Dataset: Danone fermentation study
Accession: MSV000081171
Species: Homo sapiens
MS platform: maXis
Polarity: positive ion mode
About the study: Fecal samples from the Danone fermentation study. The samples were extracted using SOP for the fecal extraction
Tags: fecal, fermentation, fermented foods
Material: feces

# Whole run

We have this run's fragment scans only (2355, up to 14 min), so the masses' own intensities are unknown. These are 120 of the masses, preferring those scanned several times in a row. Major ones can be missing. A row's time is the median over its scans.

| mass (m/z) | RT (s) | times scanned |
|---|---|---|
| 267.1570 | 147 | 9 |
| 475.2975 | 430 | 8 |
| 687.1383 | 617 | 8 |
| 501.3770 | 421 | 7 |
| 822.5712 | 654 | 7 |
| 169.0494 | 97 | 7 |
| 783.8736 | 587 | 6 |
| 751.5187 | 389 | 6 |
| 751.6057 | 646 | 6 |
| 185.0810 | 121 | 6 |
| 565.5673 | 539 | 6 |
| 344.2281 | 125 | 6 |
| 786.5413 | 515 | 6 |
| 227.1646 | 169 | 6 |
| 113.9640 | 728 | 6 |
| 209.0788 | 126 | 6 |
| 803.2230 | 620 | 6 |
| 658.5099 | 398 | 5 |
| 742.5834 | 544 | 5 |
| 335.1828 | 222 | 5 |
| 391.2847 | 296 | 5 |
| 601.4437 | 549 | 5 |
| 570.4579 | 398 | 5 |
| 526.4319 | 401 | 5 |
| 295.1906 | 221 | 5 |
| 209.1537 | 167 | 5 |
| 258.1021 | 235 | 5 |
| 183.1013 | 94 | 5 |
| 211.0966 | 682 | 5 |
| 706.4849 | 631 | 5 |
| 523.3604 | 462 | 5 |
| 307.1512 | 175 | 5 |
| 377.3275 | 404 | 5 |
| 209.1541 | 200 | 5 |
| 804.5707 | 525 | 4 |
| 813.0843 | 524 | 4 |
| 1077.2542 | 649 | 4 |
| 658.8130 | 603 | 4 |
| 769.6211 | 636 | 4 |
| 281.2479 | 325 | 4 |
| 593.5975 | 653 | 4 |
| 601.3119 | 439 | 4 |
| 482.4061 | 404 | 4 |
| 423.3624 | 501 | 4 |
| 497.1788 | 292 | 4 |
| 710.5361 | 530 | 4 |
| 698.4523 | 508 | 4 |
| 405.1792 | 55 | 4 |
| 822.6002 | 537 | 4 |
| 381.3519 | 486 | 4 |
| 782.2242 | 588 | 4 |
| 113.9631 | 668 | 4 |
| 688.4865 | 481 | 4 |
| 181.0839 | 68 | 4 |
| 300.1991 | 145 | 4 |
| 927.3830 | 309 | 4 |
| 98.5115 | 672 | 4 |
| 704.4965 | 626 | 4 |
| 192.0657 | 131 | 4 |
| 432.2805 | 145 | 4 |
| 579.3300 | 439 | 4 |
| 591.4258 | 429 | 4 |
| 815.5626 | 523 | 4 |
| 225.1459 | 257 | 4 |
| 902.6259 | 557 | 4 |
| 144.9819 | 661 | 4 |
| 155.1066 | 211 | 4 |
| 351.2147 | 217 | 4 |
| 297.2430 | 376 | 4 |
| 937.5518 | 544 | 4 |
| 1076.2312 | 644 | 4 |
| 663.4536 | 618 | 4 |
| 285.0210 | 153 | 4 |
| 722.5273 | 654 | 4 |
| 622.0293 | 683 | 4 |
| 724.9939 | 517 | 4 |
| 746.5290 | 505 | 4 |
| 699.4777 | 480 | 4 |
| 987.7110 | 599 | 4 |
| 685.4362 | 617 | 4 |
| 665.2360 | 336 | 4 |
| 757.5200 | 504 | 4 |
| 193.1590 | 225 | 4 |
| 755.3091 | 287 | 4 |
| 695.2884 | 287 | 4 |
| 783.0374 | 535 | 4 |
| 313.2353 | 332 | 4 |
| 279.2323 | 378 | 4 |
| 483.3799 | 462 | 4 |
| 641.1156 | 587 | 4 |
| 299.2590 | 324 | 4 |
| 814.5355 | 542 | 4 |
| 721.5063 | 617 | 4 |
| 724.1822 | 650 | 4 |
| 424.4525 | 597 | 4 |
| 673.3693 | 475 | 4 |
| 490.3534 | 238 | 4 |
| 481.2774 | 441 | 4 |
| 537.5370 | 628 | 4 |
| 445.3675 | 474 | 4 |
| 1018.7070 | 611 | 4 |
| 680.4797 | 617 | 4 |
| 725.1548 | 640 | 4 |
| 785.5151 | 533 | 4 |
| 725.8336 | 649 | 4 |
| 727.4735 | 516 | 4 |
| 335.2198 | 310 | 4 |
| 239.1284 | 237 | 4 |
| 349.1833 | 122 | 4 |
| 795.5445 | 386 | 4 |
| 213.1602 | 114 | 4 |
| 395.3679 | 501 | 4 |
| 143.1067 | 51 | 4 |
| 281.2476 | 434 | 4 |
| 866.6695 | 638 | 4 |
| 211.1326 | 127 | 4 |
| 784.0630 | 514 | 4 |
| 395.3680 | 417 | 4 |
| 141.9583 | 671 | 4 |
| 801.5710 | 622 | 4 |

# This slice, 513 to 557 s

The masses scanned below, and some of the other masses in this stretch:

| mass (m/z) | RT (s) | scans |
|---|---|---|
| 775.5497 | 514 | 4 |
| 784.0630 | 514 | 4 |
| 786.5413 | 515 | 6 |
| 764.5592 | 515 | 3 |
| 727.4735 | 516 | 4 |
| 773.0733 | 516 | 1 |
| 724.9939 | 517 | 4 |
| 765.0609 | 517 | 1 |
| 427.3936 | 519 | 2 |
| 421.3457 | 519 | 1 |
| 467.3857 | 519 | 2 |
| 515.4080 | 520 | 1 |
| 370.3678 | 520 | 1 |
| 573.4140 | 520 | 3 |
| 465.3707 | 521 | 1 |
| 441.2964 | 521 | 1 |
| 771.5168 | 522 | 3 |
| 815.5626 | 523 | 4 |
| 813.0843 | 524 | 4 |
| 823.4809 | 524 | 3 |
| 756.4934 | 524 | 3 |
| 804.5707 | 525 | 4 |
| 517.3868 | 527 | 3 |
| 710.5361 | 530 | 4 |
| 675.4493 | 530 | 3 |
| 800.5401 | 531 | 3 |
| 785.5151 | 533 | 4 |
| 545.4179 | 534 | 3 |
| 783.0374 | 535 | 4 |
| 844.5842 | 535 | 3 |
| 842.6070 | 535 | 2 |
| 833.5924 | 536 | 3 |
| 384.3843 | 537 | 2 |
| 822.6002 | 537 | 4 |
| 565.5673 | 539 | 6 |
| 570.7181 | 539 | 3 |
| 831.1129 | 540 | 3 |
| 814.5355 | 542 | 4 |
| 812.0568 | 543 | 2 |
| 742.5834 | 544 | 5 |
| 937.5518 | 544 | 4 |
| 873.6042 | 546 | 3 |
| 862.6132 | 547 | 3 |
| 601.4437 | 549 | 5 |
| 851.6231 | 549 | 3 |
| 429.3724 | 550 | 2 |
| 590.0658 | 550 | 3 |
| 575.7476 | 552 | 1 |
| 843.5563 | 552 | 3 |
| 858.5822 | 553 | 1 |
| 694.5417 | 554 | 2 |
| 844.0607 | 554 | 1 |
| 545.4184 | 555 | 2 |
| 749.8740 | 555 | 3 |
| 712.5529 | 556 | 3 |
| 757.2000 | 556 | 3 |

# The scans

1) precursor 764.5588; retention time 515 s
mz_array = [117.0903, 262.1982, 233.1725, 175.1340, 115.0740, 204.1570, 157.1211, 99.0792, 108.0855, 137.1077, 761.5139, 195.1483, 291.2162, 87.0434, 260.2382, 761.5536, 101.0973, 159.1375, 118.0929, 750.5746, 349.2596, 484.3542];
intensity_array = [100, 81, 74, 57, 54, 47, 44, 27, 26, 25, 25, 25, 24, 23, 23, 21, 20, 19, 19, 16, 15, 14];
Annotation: Ion formula probably C44H79NO7P+. This scan alone may not settle the call.

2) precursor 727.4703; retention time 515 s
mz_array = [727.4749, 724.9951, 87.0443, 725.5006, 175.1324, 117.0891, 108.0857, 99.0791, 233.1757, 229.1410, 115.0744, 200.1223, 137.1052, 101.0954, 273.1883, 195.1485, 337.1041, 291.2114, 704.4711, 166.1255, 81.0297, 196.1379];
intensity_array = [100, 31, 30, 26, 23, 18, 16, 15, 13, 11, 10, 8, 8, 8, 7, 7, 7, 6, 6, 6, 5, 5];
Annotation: Fragments with one fitting formula: 87.0443 C4H7O2+. No formula scored well. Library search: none.

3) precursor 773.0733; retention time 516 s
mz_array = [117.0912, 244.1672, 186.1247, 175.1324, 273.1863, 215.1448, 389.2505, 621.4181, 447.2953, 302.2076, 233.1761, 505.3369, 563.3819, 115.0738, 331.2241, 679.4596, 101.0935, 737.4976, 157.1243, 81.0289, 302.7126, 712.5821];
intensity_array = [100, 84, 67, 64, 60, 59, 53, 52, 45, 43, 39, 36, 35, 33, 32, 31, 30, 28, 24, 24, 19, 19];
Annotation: Fragments with one fitting formula: 117.0912 C6H13O2+. No formula scored well. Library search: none.

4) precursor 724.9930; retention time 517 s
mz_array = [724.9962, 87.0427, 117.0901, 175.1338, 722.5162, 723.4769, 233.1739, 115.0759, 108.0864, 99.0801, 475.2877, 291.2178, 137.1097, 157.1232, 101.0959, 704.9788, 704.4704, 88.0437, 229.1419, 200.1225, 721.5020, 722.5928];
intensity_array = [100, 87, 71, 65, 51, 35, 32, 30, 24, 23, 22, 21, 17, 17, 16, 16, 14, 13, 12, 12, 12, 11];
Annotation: Fragments with one fitting formula: 115.0759 C6H11O2+, 101.0959 C6H13O+, 99.0801 C6H11O+. No formula scored well. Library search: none.

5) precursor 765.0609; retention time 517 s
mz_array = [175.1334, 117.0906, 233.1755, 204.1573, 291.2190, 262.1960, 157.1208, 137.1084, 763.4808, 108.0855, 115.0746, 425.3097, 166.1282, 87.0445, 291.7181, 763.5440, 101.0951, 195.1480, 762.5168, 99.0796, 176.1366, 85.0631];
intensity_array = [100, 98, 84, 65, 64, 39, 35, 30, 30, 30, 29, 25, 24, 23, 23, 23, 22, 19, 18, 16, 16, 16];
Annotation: Fragments with one fitting formula: 87.0445 C4H7O2+. No formula scored well. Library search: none.

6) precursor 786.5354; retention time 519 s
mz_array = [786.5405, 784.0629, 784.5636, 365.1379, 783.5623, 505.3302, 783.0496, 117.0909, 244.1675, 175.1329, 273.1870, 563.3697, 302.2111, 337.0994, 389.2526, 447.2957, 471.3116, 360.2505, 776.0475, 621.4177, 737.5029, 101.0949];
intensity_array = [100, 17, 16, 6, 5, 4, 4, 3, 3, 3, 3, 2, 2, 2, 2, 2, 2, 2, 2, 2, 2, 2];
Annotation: Fragments with one fitting formula: 117.0909 C6H13O2+. No formula scored well. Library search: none.

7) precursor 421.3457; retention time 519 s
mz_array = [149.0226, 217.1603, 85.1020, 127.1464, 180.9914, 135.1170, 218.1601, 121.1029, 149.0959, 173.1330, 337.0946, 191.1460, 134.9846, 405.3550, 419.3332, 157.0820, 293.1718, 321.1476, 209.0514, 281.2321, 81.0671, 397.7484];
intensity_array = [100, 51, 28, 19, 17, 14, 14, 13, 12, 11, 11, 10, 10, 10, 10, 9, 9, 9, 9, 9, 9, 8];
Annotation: Ion formula probably C30H45O+. This scan alone may not settle the call.

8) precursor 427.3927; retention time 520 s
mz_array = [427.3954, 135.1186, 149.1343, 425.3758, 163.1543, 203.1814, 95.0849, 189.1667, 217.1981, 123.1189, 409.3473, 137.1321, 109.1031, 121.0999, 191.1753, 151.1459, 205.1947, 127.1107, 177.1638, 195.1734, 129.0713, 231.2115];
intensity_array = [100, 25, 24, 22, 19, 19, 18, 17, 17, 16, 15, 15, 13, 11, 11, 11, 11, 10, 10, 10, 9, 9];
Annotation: The ion is C30H51O+.

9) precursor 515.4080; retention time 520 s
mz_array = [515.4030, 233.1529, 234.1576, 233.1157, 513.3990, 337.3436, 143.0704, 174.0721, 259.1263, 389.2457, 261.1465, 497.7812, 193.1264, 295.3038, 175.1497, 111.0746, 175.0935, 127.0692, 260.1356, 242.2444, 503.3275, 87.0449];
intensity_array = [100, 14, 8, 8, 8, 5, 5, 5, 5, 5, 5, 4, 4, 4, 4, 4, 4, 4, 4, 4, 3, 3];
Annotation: Fragments with one fitting formula: 143.0704 C7H11O3+. No formula scored well. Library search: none.

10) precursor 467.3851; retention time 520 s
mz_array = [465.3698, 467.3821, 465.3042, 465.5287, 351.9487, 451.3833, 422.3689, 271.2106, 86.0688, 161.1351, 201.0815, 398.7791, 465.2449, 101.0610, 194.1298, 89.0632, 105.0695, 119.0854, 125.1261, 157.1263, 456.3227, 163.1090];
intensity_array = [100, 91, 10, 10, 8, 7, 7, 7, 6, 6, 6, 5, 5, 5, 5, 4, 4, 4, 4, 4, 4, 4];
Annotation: Tentative formulas, best first: C27H51N2O4+ 0.09. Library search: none.

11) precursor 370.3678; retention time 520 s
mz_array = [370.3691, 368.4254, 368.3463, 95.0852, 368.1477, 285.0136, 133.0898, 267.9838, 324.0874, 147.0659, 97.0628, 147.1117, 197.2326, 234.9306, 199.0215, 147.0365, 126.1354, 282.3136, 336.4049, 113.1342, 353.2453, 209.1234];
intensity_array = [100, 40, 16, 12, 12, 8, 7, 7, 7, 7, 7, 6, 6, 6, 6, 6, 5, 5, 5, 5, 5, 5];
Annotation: The ion is C23H48NO2+. This scan alone may not settle the call.

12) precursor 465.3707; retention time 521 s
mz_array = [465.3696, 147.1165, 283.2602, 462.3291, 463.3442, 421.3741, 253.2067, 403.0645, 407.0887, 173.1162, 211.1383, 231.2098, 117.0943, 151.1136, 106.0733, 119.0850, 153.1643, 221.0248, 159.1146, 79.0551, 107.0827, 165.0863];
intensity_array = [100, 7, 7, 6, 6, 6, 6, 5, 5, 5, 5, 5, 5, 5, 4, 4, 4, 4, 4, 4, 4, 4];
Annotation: Ion formula probably C30H50NaO2+.

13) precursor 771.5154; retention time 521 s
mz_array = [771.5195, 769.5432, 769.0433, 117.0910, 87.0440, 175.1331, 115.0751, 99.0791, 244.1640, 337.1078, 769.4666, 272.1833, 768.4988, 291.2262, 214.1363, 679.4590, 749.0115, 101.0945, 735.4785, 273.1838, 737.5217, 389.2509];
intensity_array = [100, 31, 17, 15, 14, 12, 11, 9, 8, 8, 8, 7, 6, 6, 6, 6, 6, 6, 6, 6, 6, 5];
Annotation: Fragments with one fitting formula: 117.0910 C6H13O2+, 115.0751 C6H11O2+, 87.0440 C4H7O2+. No formula scored well. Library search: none.

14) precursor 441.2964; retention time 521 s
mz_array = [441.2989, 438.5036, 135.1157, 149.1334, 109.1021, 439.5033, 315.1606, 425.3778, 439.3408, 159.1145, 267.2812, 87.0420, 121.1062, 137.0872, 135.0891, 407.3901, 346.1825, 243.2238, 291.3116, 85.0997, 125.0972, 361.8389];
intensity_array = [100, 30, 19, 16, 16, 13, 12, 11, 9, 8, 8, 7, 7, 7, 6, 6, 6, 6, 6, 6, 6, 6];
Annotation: No formula scored well. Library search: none.

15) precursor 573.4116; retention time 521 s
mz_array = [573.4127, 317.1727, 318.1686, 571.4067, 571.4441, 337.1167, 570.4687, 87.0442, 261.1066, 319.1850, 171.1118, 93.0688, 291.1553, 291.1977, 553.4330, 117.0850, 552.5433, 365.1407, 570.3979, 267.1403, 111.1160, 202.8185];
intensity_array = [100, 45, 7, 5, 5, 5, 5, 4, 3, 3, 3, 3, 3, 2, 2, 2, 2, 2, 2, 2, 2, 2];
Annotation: Ion formula probably C33H58NaO6+. This scan alone may not settle the call. Estimated probability 0.76.
Peaks: m/z 573.4127 precursor; m/z 317.1727 C17H26NaO4+; m/z 291.1553 C15H24NaO4+; m/z 111.1160 C8H15+; m/z 93.0688 C7H9+; m/z 87.0442 C4H7O2+

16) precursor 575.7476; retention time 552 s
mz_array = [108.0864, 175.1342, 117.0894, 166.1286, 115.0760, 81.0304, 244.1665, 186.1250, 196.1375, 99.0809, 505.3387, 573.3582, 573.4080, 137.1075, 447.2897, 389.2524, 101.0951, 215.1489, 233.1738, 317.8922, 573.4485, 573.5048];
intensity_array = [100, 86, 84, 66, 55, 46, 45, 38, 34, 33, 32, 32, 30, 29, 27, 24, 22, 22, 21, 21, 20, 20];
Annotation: Fragments with one fitting formula: 137.1075 C8H13N2+, 99.0809 C6H11O+. No formula scored well. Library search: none.

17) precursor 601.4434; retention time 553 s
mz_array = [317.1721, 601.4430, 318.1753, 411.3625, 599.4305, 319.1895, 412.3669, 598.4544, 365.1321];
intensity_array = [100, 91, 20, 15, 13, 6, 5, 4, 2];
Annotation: Ion formula probably C37H61O6+. This scan alone may not settle the call.

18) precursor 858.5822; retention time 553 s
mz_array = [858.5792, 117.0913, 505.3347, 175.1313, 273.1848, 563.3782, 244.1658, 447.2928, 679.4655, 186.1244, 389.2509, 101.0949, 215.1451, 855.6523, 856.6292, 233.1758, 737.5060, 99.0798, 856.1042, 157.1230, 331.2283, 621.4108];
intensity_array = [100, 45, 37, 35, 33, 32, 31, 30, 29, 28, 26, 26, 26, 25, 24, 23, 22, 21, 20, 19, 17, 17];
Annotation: Fragments with one fitting formula: 117.0913 C6H13O2+. No formula scored well. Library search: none.

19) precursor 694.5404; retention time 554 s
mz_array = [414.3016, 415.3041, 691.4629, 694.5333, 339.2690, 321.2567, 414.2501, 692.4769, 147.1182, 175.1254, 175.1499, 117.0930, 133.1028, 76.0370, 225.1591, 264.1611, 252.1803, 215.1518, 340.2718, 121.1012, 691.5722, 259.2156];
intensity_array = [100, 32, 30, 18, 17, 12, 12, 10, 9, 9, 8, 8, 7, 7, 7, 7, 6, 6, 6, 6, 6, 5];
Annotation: Ion formula probably C44H72NO5+.

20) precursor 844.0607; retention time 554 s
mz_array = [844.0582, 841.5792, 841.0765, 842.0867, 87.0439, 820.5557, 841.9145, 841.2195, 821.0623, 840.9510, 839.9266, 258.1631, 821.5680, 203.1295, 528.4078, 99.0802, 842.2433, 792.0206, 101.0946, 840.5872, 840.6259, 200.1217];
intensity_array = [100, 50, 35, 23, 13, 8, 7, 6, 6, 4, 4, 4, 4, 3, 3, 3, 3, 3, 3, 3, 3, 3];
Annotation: Fragments with one fitting formula: 99.0802 C6H11O+, 87.0439 C4H7O2+. No formula scored well. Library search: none.

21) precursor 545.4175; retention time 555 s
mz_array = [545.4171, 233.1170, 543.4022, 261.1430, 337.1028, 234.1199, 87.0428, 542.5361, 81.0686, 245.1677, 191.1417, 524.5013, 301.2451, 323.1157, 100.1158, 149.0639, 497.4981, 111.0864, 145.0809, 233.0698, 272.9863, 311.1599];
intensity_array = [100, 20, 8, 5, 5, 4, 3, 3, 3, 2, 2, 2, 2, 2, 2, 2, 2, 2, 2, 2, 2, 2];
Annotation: Ion formula probably C34H57O5+. This scan alone may not settle the call.

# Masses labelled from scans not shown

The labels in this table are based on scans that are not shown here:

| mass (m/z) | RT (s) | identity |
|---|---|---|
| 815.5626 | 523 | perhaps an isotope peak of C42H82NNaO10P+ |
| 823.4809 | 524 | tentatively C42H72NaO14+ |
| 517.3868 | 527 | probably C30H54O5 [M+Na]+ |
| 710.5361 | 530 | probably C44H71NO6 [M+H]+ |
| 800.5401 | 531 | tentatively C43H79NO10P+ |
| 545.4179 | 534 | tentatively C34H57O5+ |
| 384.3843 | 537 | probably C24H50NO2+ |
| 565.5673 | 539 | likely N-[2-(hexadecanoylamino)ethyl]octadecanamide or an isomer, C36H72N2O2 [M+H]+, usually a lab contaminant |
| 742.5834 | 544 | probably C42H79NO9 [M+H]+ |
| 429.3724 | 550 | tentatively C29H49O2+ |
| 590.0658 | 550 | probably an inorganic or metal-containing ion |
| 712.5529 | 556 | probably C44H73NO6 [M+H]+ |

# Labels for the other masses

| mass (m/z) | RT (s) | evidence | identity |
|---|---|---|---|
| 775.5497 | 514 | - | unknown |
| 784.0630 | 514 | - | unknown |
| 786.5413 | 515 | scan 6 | unknown |
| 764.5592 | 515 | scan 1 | tentatively C44H79NO7P+ |
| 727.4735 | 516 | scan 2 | unknown |
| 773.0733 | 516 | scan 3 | unknown |
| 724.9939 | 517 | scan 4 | unknown |
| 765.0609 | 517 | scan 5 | unknown |
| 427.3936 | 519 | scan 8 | probably C30H51O+ |
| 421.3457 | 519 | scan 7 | tentatively C30H45O+ |
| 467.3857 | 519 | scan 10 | unknown |
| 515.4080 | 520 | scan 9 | unknown |
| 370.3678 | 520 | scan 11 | probably C23H48NO2+ |
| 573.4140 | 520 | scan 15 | tentatively C33H58NaO6+ |
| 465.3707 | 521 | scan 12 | tentatively C30H50NaO2+ |
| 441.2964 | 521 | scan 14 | unknown |
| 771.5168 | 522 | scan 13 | unknown |
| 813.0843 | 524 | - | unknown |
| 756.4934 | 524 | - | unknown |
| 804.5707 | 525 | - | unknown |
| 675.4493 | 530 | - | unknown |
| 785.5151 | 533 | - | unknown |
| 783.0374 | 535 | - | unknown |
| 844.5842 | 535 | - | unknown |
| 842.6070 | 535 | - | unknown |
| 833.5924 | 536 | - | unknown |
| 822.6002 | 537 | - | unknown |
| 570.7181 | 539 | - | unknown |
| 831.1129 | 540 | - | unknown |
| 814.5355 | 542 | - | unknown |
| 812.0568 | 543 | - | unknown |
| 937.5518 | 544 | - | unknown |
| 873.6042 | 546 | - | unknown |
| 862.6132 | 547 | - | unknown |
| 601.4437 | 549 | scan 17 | tentatively C37H61O6+ |
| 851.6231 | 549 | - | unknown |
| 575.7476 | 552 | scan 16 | unknown |
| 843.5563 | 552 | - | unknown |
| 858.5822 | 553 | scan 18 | unknown |
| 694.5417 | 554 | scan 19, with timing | probably [M+H-H2O]+ of the molecule that gives 712.5529 (C44H73NO6) |
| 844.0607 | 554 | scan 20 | unknown |
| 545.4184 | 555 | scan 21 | tentatively C34H57O5+ |
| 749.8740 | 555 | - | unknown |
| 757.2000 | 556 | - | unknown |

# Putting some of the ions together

- At 556 s, 2 masses probably come from one molecule, C44H73NO6: 712.5529 [M+H]+ and 694.5417 [M+H-H2O]+.